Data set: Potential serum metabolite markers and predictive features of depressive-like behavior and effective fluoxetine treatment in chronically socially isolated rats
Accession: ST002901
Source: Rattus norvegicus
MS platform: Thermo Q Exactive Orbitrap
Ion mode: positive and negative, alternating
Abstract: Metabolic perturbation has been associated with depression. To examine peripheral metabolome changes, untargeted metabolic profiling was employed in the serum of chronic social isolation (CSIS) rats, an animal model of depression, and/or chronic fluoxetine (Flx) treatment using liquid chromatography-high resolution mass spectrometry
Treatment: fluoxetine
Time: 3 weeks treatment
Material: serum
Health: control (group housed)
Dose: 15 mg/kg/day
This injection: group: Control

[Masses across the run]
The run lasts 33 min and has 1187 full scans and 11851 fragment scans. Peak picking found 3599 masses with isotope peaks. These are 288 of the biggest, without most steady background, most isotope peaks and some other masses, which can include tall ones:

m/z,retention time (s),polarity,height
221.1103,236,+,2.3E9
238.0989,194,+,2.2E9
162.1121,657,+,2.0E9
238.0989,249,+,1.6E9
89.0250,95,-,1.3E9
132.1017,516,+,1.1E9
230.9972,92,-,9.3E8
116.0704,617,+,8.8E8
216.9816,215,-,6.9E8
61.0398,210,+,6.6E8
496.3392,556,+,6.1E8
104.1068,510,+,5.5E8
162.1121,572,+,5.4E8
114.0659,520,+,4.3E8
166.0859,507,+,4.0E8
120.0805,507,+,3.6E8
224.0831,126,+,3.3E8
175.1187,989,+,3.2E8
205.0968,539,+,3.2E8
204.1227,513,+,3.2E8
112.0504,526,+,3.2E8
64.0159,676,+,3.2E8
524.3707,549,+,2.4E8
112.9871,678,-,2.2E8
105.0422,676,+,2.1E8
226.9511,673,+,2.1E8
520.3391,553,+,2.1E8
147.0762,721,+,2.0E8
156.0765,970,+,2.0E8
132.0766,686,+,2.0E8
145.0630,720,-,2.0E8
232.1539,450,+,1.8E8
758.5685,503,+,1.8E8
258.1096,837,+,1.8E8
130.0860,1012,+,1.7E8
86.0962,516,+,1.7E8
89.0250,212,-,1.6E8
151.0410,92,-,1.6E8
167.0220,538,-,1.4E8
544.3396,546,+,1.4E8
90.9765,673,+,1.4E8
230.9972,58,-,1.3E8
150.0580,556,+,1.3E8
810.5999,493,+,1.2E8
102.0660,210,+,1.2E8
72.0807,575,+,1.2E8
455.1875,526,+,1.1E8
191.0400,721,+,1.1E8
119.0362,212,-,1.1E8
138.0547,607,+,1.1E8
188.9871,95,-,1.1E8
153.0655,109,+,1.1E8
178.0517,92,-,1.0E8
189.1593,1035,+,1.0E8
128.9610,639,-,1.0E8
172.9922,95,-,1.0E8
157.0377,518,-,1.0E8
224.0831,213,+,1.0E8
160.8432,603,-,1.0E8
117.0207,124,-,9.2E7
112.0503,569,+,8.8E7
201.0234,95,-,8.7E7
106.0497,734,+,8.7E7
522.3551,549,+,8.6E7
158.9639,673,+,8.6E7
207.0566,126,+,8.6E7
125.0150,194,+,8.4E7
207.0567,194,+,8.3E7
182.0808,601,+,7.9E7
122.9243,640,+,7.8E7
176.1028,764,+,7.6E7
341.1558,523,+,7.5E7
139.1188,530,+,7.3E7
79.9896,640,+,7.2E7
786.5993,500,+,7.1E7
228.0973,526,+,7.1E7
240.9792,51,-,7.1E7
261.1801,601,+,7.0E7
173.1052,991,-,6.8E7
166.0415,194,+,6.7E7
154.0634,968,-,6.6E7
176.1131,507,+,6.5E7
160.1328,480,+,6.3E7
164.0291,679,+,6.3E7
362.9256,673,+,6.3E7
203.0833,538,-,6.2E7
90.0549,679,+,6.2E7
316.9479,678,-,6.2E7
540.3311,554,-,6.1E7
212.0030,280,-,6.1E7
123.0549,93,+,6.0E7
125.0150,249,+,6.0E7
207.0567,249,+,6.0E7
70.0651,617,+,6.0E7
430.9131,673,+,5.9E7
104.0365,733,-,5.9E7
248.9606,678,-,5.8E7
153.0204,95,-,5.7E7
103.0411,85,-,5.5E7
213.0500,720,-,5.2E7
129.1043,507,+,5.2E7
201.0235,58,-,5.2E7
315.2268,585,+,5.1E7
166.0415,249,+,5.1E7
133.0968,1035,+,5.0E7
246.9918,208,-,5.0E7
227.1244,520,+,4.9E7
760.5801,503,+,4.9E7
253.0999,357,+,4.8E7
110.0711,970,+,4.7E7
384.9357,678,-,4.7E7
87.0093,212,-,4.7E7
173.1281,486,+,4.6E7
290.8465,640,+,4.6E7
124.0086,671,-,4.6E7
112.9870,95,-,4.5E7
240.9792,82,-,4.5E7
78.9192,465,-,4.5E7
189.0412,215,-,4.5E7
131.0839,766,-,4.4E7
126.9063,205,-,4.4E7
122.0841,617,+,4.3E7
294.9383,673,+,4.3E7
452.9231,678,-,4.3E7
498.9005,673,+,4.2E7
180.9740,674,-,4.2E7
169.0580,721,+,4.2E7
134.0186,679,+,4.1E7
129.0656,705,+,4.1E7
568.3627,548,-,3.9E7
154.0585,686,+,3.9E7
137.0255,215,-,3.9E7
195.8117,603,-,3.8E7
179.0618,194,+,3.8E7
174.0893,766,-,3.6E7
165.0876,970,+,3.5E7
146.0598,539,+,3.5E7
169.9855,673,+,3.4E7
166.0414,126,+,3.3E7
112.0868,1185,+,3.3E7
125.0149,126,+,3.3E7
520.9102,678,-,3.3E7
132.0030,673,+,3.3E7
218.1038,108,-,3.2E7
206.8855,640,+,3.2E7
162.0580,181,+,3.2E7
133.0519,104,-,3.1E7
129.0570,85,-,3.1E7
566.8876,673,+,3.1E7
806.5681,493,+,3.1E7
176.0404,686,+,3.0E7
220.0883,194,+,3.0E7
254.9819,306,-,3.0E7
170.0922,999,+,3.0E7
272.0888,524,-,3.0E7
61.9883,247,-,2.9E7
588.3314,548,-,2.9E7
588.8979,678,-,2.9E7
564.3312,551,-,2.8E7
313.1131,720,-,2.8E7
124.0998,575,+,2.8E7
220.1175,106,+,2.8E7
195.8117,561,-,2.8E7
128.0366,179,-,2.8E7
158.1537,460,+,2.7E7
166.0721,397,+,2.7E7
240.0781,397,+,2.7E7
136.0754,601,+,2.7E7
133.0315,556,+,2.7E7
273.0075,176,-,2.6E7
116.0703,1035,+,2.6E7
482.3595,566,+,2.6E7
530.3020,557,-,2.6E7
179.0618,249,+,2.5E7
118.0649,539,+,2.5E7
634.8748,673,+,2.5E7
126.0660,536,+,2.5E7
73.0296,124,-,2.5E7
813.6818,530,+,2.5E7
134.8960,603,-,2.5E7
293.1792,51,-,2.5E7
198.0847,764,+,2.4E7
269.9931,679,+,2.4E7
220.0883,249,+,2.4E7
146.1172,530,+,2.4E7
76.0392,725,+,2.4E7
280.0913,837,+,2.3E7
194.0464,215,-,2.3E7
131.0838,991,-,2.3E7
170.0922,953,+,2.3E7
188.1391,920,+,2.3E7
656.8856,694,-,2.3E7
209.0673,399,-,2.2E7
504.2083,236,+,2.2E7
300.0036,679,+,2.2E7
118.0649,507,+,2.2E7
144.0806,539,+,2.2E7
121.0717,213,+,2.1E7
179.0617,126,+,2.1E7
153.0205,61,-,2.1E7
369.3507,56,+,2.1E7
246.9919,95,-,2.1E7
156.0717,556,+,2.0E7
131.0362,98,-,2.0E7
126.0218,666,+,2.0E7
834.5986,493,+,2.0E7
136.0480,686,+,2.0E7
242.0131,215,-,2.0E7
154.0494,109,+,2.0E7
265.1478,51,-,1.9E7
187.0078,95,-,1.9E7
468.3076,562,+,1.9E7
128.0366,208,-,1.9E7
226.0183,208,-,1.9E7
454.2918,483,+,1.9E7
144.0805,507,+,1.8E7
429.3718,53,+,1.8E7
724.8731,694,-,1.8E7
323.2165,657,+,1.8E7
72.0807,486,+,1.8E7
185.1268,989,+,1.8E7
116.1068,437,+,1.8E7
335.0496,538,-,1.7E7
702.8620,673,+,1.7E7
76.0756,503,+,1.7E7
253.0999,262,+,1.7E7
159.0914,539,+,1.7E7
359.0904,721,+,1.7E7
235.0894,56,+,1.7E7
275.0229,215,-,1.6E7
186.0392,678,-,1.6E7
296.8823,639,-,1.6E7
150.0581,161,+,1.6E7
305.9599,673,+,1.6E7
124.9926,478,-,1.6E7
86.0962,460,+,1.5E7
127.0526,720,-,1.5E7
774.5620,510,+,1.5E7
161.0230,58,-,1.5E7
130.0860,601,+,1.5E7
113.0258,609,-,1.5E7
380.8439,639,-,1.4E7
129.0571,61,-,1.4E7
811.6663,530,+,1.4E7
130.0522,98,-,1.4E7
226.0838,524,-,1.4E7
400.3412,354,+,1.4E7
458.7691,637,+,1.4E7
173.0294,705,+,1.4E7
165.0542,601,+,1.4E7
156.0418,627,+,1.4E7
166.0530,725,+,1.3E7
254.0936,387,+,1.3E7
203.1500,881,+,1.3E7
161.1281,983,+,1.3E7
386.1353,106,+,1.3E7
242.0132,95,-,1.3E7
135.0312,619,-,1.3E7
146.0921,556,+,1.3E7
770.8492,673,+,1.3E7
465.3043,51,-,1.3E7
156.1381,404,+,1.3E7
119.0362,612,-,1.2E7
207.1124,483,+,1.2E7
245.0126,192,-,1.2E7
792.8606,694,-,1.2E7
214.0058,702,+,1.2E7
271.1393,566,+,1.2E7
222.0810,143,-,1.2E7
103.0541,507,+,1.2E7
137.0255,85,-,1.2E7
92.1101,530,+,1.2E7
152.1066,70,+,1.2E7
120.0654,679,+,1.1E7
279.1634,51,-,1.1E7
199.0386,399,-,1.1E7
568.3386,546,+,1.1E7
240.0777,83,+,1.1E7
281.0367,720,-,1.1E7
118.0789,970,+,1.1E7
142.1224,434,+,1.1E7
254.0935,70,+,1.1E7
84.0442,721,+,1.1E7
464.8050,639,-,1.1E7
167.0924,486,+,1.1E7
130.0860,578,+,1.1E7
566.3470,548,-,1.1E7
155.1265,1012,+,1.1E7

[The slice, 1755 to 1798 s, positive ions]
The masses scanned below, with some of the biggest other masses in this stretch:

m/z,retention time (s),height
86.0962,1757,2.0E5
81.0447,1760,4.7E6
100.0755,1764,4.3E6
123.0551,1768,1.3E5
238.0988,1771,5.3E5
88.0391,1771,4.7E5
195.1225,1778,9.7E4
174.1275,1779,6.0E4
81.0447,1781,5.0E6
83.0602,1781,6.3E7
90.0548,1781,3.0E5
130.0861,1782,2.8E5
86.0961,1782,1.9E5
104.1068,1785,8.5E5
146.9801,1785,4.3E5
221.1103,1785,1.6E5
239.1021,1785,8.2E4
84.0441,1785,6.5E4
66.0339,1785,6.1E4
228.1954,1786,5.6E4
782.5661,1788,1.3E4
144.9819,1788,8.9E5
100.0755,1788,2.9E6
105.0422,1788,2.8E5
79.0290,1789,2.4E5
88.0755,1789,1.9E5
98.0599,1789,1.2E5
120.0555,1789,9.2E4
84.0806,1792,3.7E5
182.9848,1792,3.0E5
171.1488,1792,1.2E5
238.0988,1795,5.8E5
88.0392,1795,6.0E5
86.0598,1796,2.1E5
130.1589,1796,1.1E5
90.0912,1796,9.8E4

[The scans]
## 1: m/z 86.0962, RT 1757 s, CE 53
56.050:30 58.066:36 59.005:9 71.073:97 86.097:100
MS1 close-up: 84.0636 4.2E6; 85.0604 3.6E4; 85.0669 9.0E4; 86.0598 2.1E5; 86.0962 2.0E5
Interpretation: The ion is C5H12N+. Estimated probability 1.00.
Peaks: 56.050 C3H6N+ loss of C2H6 | 58.066 C3H8N+ loss of C2H4 | 86.097 C5H12N+ (precursor)

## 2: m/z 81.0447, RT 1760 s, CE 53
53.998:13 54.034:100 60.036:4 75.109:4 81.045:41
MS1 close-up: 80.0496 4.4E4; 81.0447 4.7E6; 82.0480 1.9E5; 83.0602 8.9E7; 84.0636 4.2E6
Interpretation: The ion is C4H5N2+. Estimated probability 0.99.
Peaks: 54.034 C3H4N+ loss of HCN | 81.045 C4H5N2+ (precursor)
Possible structures for C4H4N2 [M+H]+ (probability): Pyrimidine, c1cncnc1: 7% | Pyrazine, c1cnccn1: 7% | something else: 86%

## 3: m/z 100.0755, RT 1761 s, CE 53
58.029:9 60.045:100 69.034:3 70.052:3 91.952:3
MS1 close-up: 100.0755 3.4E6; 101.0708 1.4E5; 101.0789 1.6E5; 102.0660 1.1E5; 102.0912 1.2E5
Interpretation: The ion is C5H10NO+. Estimated probability 1.00.
Peaks: 58.029 C2H4NO+ loss of C3H6 | 60.045 C2H6NO+ loss of C3H4

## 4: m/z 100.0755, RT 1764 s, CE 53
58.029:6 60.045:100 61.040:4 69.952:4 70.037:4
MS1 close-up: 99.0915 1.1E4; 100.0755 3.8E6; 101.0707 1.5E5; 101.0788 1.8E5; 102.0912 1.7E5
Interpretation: The ion is C5H10NO+. Estimated probability 1.00.
Peaks: 58.029 C2H4NO+ loss of C3H6 | 60.045 C2H6NO+ loss of C3H4

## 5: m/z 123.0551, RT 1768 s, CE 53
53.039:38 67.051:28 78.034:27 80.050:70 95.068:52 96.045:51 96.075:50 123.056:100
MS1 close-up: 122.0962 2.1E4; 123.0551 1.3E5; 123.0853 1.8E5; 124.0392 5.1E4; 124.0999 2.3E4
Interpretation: Nicotinamide, NC(=O)c1cccnc1; C6H6N2O, [M+H]+. No standard was run. Estimated probability 0.92.
Peaks: 53.039 C4H5+ loss of C2H2N2O | 78.034 C5H4N+ loss of CH3NO | 80.050 C5H6N+ loss of HNCO | 96.045 C5H6NO+ loss of HCN | 123.056 C6H7N2O+ (precursor)
Possible structures for C6H6N2O [M+H]+ (probability): Nicotinamide, NC(=O)c1cccnc1: 92% | something else: 8%

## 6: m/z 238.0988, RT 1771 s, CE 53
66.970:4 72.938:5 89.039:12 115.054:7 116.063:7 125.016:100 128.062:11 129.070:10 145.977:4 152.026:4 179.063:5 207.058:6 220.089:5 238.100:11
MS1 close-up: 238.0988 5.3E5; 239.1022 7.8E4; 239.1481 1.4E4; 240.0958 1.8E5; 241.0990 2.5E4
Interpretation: C13H16ClNO, [M+H]+: Ketamine or an isomer (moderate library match). CNC1(c2ccccc2Cl)CCCCC1=O.
Peaks: 89.039 C7H5+ | 115.054 C9H7+ | 125.016 C7H6Cl+ | 128.062 C10H8+• | 129.070 C10H9+ | 152.026 C8H7ClN+ loss of C5H10O | 238.100 C13H17ClNO+ (precursor)

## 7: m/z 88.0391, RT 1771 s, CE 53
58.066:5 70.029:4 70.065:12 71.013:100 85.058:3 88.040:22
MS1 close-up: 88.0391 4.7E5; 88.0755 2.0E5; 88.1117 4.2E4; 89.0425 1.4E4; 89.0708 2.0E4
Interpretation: The ion is C3H6NO2+. Estimated probability 1.00.
Peaks: 71.013 C3H3O2+ loss of NH3 | 88.040 C3H6NO2+ (precursor)

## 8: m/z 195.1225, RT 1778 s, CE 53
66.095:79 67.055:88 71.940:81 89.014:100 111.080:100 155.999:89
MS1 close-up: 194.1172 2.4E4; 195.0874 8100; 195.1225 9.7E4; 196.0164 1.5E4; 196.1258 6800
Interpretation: Ion formula probably C8H19O5+. Much of the strong signal is not assigned to this ion.

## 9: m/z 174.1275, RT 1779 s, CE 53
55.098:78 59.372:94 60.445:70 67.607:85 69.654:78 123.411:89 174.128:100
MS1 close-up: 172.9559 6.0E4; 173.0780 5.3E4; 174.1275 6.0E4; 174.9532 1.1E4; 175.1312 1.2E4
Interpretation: Ion formula probably C12H16N+. This scan alone may not settle the call. Much of the strong signal is not assigned to this ion.

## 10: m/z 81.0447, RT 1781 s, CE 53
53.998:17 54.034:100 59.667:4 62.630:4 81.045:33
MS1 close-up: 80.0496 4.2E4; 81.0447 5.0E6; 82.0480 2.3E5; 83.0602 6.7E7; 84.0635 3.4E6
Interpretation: C4H5N2+; most likely C4H4N2 as [M+H]+. No structure assigned. Estimated probability 0.88.
Peaks: 54.034 C3H4N+ loss of HCN | 81.045 C4H5N2+ (precursor)
Possible structures for C4H4N2 [M+H]+ (probability): Pyrimidine, c1cncnc1: 29% | Pyridazine, c1ccnnc1: 7% | Pyrazine, c1cnccn1: 7% | something else: 57%

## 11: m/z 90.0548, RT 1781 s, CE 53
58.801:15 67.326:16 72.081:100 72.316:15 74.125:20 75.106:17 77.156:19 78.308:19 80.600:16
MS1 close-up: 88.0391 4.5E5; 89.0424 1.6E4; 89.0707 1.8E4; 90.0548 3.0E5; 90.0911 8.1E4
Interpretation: The ion is C3H8NO2+. This scan alone may not settle the call. Much of the strong signal is not assigned to this ion.

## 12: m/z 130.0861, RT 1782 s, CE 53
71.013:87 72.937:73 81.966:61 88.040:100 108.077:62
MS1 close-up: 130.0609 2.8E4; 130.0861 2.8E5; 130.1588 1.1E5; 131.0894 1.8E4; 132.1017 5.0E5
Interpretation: The ion is C6H12NO2+.

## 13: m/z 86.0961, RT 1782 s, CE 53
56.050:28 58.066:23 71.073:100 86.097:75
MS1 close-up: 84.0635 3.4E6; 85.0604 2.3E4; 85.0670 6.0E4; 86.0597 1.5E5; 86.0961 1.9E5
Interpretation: The ion is C5H12N+. Estimated probability 1.00. Likely class: Organonitrogen compounds.
Peaks: 56.050 C3H6N+ loss of C2H6 | 58.066 C3H8N+ loss of C2H4 | 86.097 C5H12N+ (precursor)

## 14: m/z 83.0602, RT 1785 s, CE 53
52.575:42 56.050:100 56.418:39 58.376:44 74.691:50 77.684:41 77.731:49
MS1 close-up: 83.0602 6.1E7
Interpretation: The ion is C4H7N2+. This scan alone may not settle the call. Much of the strong signal is not assigned to this ion.

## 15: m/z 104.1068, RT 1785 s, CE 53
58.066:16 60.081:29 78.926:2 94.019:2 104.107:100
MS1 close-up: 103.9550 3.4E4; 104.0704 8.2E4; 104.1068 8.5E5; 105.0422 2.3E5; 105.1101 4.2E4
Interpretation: The ion is C5H14NO+. Estimated probability 1.00.
Peaks: 58.066 C3H8N+ loss of C2H6O | 60.081 C3H10N+ loss of C2H4O | 104.107 C5H14NO+ (precursor)

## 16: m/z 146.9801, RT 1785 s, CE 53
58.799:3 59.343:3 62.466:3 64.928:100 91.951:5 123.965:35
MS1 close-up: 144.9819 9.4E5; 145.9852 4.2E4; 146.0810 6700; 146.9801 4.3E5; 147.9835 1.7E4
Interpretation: Likely inorganic or metal-containing ion. This scan alone may not settle the call. Estimated probability 0.78.

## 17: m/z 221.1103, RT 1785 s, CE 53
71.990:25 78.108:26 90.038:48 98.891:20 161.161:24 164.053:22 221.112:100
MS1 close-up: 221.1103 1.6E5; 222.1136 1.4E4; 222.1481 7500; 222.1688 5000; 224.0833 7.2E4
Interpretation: [M+H]+ of C12H16N2S; probably Xylazine, Cc1cccc(C)c1NC1=NCCCS1 or a near isomer. Estimated probability 0.89.
Peaks: 71.990 C2H2NS+ | 90.038 C3H8NS+ | 164.053 C9H10NS+ loss of C3H7N | 221.112 C12H17N2S+ (precursor)
Possible structures for C12H16N2S [M+H]+ (probability): Xylazine, Cc1cccc(C)c1NC1=NCCCS1: 44% | something else: 56%

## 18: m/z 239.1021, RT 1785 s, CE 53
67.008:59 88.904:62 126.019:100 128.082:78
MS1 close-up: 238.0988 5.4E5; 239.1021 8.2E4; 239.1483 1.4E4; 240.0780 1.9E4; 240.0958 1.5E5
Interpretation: Ion formula probably C11H15N2O4+.

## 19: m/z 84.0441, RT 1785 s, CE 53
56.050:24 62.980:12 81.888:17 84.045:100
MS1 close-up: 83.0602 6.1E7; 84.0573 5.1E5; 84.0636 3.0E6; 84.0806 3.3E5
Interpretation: C4H6NO+; most likely C4H5NO as [M+H]+. No structure assigned. The spectrum may be mixed.

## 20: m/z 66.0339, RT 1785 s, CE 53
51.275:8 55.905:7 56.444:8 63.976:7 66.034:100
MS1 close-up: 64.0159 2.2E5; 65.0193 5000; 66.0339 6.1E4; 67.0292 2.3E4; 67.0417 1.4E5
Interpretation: Ion formula probably C4H4N+. This ion alone may not settle the call.

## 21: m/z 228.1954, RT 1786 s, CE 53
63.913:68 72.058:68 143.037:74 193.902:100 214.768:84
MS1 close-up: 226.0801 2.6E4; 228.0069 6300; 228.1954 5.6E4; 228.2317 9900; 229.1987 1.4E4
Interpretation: The ion is C13H26NO2+. Much of the strong signal is not assigned to this ion.

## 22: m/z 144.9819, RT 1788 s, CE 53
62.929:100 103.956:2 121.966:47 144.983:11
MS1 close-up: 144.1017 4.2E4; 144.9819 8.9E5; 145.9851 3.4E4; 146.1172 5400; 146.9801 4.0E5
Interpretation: Likely inorganic or metal-containing ion. Estimated probability 0.80.

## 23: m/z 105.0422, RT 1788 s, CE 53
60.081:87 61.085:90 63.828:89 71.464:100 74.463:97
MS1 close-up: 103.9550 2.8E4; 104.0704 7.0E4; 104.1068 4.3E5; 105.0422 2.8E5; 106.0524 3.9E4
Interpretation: The ion is C4H6N2Na+. This ion alone may not settle the call. Much of the strong signal is not assigned to this ion.

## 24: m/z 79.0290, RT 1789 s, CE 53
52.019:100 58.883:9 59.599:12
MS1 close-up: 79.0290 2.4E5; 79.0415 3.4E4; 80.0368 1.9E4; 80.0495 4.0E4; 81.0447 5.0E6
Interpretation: C4H3N2+; most likely C4H2N2 as [M+H]+. No structure assigned. This scan alone may not settle the call. Estimated probability 0.82.
Peaks: 52.019 C3H2N+ loss of HCN

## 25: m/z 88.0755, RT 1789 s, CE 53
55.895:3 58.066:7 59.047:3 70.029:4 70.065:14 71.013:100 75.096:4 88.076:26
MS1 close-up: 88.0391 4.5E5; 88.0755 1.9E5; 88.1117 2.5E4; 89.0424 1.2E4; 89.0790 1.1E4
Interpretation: The ion is C4H10NO+. This scan alone may not settle the call. Much of the strong signal is not assigned to this ion. The spectrum may be mixed.

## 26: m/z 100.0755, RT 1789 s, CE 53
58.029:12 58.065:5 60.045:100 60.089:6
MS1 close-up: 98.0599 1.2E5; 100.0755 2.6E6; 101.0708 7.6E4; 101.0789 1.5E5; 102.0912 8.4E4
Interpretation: The ion is C5H10NO+. Estimated probability 0.99.
Peaks: 58.029 C2H4NO+ loss of C3H6 | 58.065 C3H8N+ loss of C2H2O | 60.045 C2H6NO+ loss of C3H4

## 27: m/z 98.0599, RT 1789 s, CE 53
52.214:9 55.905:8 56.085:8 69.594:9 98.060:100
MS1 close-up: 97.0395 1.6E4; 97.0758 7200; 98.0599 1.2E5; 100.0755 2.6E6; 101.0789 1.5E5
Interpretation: Ion formula probably C5H8NO+. This scan alone may not settle the call.

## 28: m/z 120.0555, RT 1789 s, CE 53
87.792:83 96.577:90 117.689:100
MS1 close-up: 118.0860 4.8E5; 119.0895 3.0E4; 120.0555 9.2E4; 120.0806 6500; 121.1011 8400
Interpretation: Ion formula probably C6H6N3+. This scan alone may not settle the call. Much of the strong signal is not assigned to this ion.

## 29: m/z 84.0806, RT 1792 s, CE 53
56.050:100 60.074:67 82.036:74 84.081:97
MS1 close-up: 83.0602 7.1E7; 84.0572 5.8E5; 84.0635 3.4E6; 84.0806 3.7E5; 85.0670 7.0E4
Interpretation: C5H10N+; most likely C5H9N as [M+H]+. No structure assigned. The spectrum may be mixed.

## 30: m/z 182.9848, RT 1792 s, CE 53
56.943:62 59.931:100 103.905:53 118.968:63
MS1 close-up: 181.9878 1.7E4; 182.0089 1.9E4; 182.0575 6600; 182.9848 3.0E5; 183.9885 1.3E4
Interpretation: Likely inorganic or metal-containing ion. Estimated probability 0.65.

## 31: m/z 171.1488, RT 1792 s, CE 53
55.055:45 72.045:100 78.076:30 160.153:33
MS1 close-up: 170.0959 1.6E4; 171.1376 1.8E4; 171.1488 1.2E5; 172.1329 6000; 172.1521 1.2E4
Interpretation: The ion is C9H19N2O+. Estimated probability 0.97.
Peaks: 55.055 C4H7+ | 72.045 C3H6NO+ loss of C6H13N
Possible structures for C9H18N2O [M+H]+ (probability): 3-Cyclohexyl-1,1-dimethylurea, CN(C)C(=O)NC1CCCCC1: 18% | N-ethyl-4,4,6-trimethyl-1,3-oxazinan-2-imine, CCN=C1NC(C)(C)CC(C)O1: 3% | something else: 79%

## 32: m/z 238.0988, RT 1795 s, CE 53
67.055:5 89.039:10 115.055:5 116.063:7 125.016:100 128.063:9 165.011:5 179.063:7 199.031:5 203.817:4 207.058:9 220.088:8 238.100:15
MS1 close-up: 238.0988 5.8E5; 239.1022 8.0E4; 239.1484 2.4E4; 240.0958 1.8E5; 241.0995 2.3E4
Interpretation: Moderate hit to Ketamine, CNC1(c2ccccc2Cl)CCCCC1=O; C13H16ClNO as [M+H]+. The formula is firmer than the structure.
Peaks: 67.055 C5H7+ | 115.055 C9H7+ | 125.016 C7H6Cl+ | 165.011 C9H6ClO+ loss of C4H11N | 179.063 C11H12Cl+ loss of C2H5NO | 207.058 C12H12ClO+ loss of CH5N | 238.100 C13H17ClNO+ (precursor)

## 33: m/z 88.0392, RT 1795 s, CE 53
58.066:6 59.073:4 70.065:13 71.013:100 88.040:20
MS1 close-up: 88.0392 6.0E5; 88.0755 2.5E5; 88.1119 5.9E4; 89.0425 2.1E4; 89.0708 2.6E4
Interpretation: The ion is C3H6NO2+. Estimated probability 1.00.
Peaks: 71.013 C3H3O2+ loss of NH3 | 88.040 C3H6NO2+ (precursor)

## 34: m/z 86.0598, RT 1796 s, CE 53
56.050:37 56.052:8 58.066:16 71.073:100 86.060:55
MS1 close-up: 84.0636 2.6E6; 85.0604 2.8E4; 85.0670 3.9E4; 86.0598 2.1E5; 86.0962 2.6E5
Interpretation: C4H8NO+; most likely C4H7NO as [M+H]+. No structure assigned. The spectrum may be mixed.

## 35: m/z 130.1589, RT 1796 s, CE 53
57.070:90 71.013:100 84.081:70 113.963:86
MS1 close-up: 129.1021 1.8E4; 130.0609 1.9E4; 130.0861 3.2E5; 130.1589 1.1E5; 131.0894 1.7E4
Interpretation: Ion formula probably C8H20N+. Much of the strong signal is not assigned to this ion. The spectrum may be mixed.

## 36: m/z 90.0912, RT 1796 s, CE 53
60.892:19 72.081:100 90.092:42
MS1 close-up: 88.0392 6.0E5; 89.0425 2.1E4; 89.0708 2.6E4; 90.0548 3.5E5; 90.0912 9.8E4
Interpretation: [M+H]+ of C4H11NO, probably Dimethylethanolamine, CN(C)CCO. Estimated probability 0.72. Likely class: Organonitrogen compounds. This scan alone may not settle the call. The spectrum may be mixed.
Peaks: 72.081 C4H10N+ loss of H2O | 90.092 C4H12NO+ (precursor)
Possible structures for C4H11NO [M+H]+ (probability): Dimethylethanolamine, CN(C)CCO: 72% | something else: 28%

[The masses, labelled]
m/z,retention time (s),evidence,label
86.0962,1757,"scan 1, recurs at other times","C5H12N+ (perhaps background, or a peak's tail)"
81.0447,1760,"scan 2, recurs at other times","C4H5N2+ (perhaps background, or a peak's tail)"
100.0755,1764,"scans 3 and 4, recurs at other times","C5H10NO+ (perhaps background, or a peak's tail)"
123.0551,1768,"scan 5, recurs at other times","Nicotinamide, C6H6N2O [M+H]+ (perhaps background, or a peak's tail)"
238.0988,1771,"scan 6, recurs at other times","tentatively Ketamine or an isomer, C13H16ClNO [M+H]+ (perhaps background, or a peak's tail)"
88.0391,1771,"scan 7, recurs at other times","C3H6NO2+ (perhaps background, or a peak's tail)"
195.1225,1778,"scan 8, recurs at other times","tentatively C8H19O5+ (the spectrum may be mixed) (perhaps background, or a peak's tail)"
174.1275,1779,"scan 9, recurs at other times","tentatively C12H16N+ (the spectrum may be mixed) (perhaps background, or a peak's tail)"
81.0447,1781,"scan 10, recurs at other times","probably C4H4N2 [M+H]+ (perhaps background, or a peak's tail)"
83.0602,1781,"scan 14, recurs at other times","probably C4H7N2+ (the spectrum may be mixed) (perhaps background, or a peak's tail)"
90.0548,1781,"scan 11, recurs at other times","probably C3H8NO2+ (the spectrum may be mixed) (perhaps background, or a peak's tail)"
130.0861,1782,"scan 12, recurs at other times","probably C6H12NO2+ (perhaps background, or a peak's tail)"
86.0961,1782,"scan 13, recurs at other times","C5H12N+ (perhaps background, or a peak's tail)"
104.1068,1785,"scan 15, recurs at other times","C5H14NO+ (perhaps background, or a peak's tail)"
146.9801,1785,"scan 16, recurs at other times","probably an inorganic or metal-containing ion (perhaps background, or a peak's tail)"
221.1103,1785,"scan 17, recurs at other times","likely Xylazine or an isomer, C12H16N2S [M+H]+ (perhaps background, or a peak's tail)"
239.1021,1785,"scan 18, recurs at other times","tentatively C11H15N2O4+ (perhaps background, or a peak's tail)"
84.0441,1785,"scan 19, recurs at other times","probably C4H5NO [M+H]+ (the spectrum may be mixed) (perhaps background, or a peak's tail)"
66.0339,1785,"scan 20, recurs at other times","tentatively C4H4N+ (perhaps background, or a peak's tail)"
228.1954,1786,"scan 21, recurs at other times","probably C13H26NO2+ (the spectrum may be mixed) (perhaps background, or a peak's tail)"
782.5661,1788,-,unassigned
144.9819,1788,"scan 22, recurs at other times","probably an inorganic or metal-containing ion (perhaps background, or a peak's tail)"
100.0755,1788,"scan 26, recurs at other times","C5H10NO+ (perhaps background, or a peak's tail)"
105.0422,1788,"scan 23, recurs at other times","probably C4H6N2Na+ (the spectrum may be mixed) (perhaps background, or a peak's tail)"
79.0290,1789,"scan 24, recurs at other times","probably C4H2N2 [M+H]+ (perhaps background, or a peak's tail)"
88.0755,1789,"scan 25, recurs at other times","probably C4H10NO+ (the spectrum may be mixed) (perhaps background, or a peak's tail)"
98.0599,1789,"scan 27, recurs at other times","tentatively C5H8NO+ (perhaps background, or a peak's tail)"
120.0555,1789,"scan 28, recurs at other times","tentatively C6H6N3+ (the spectrum may be mixed) (perhaps background, or a peak's tail)"
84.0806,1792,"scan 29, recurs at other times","probably C5H9N [M+H]+ (the spectrum may be mixed) (perhaps background, or a peak's tail)"
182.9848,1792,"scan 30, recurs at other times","probably an inorganic or metal-containing ion (perhaps background, or a peak's tail)"
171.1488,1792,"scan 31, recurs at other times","C9H19N2O+ (perhaps background, or a peak's tail)"
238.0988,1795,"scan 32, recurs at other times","tentatively Ketamine or an isomer, C13H16ClNO [M+H]+ (perhaps background, or a peak's tail)"
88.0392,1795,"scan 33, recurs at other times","C3H6NO2+ (perhaps background, or a peak's tail)"
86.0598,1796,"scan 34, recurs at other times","probably C4H7NO [M+H]+ (the spectrum may be mixed) (perhaps background, or a peak's tail)"
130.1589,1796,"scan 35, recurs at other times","tentatively C8H20N+ (the spectrum may be mixed) (perhaps background, or a peak's tail)"
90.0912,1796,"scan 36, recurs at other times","likely Dimethylethanolamine, C4H11NO [M+H]+ (the spectrum may be mixed) (perhaps background, or a peak's tail)"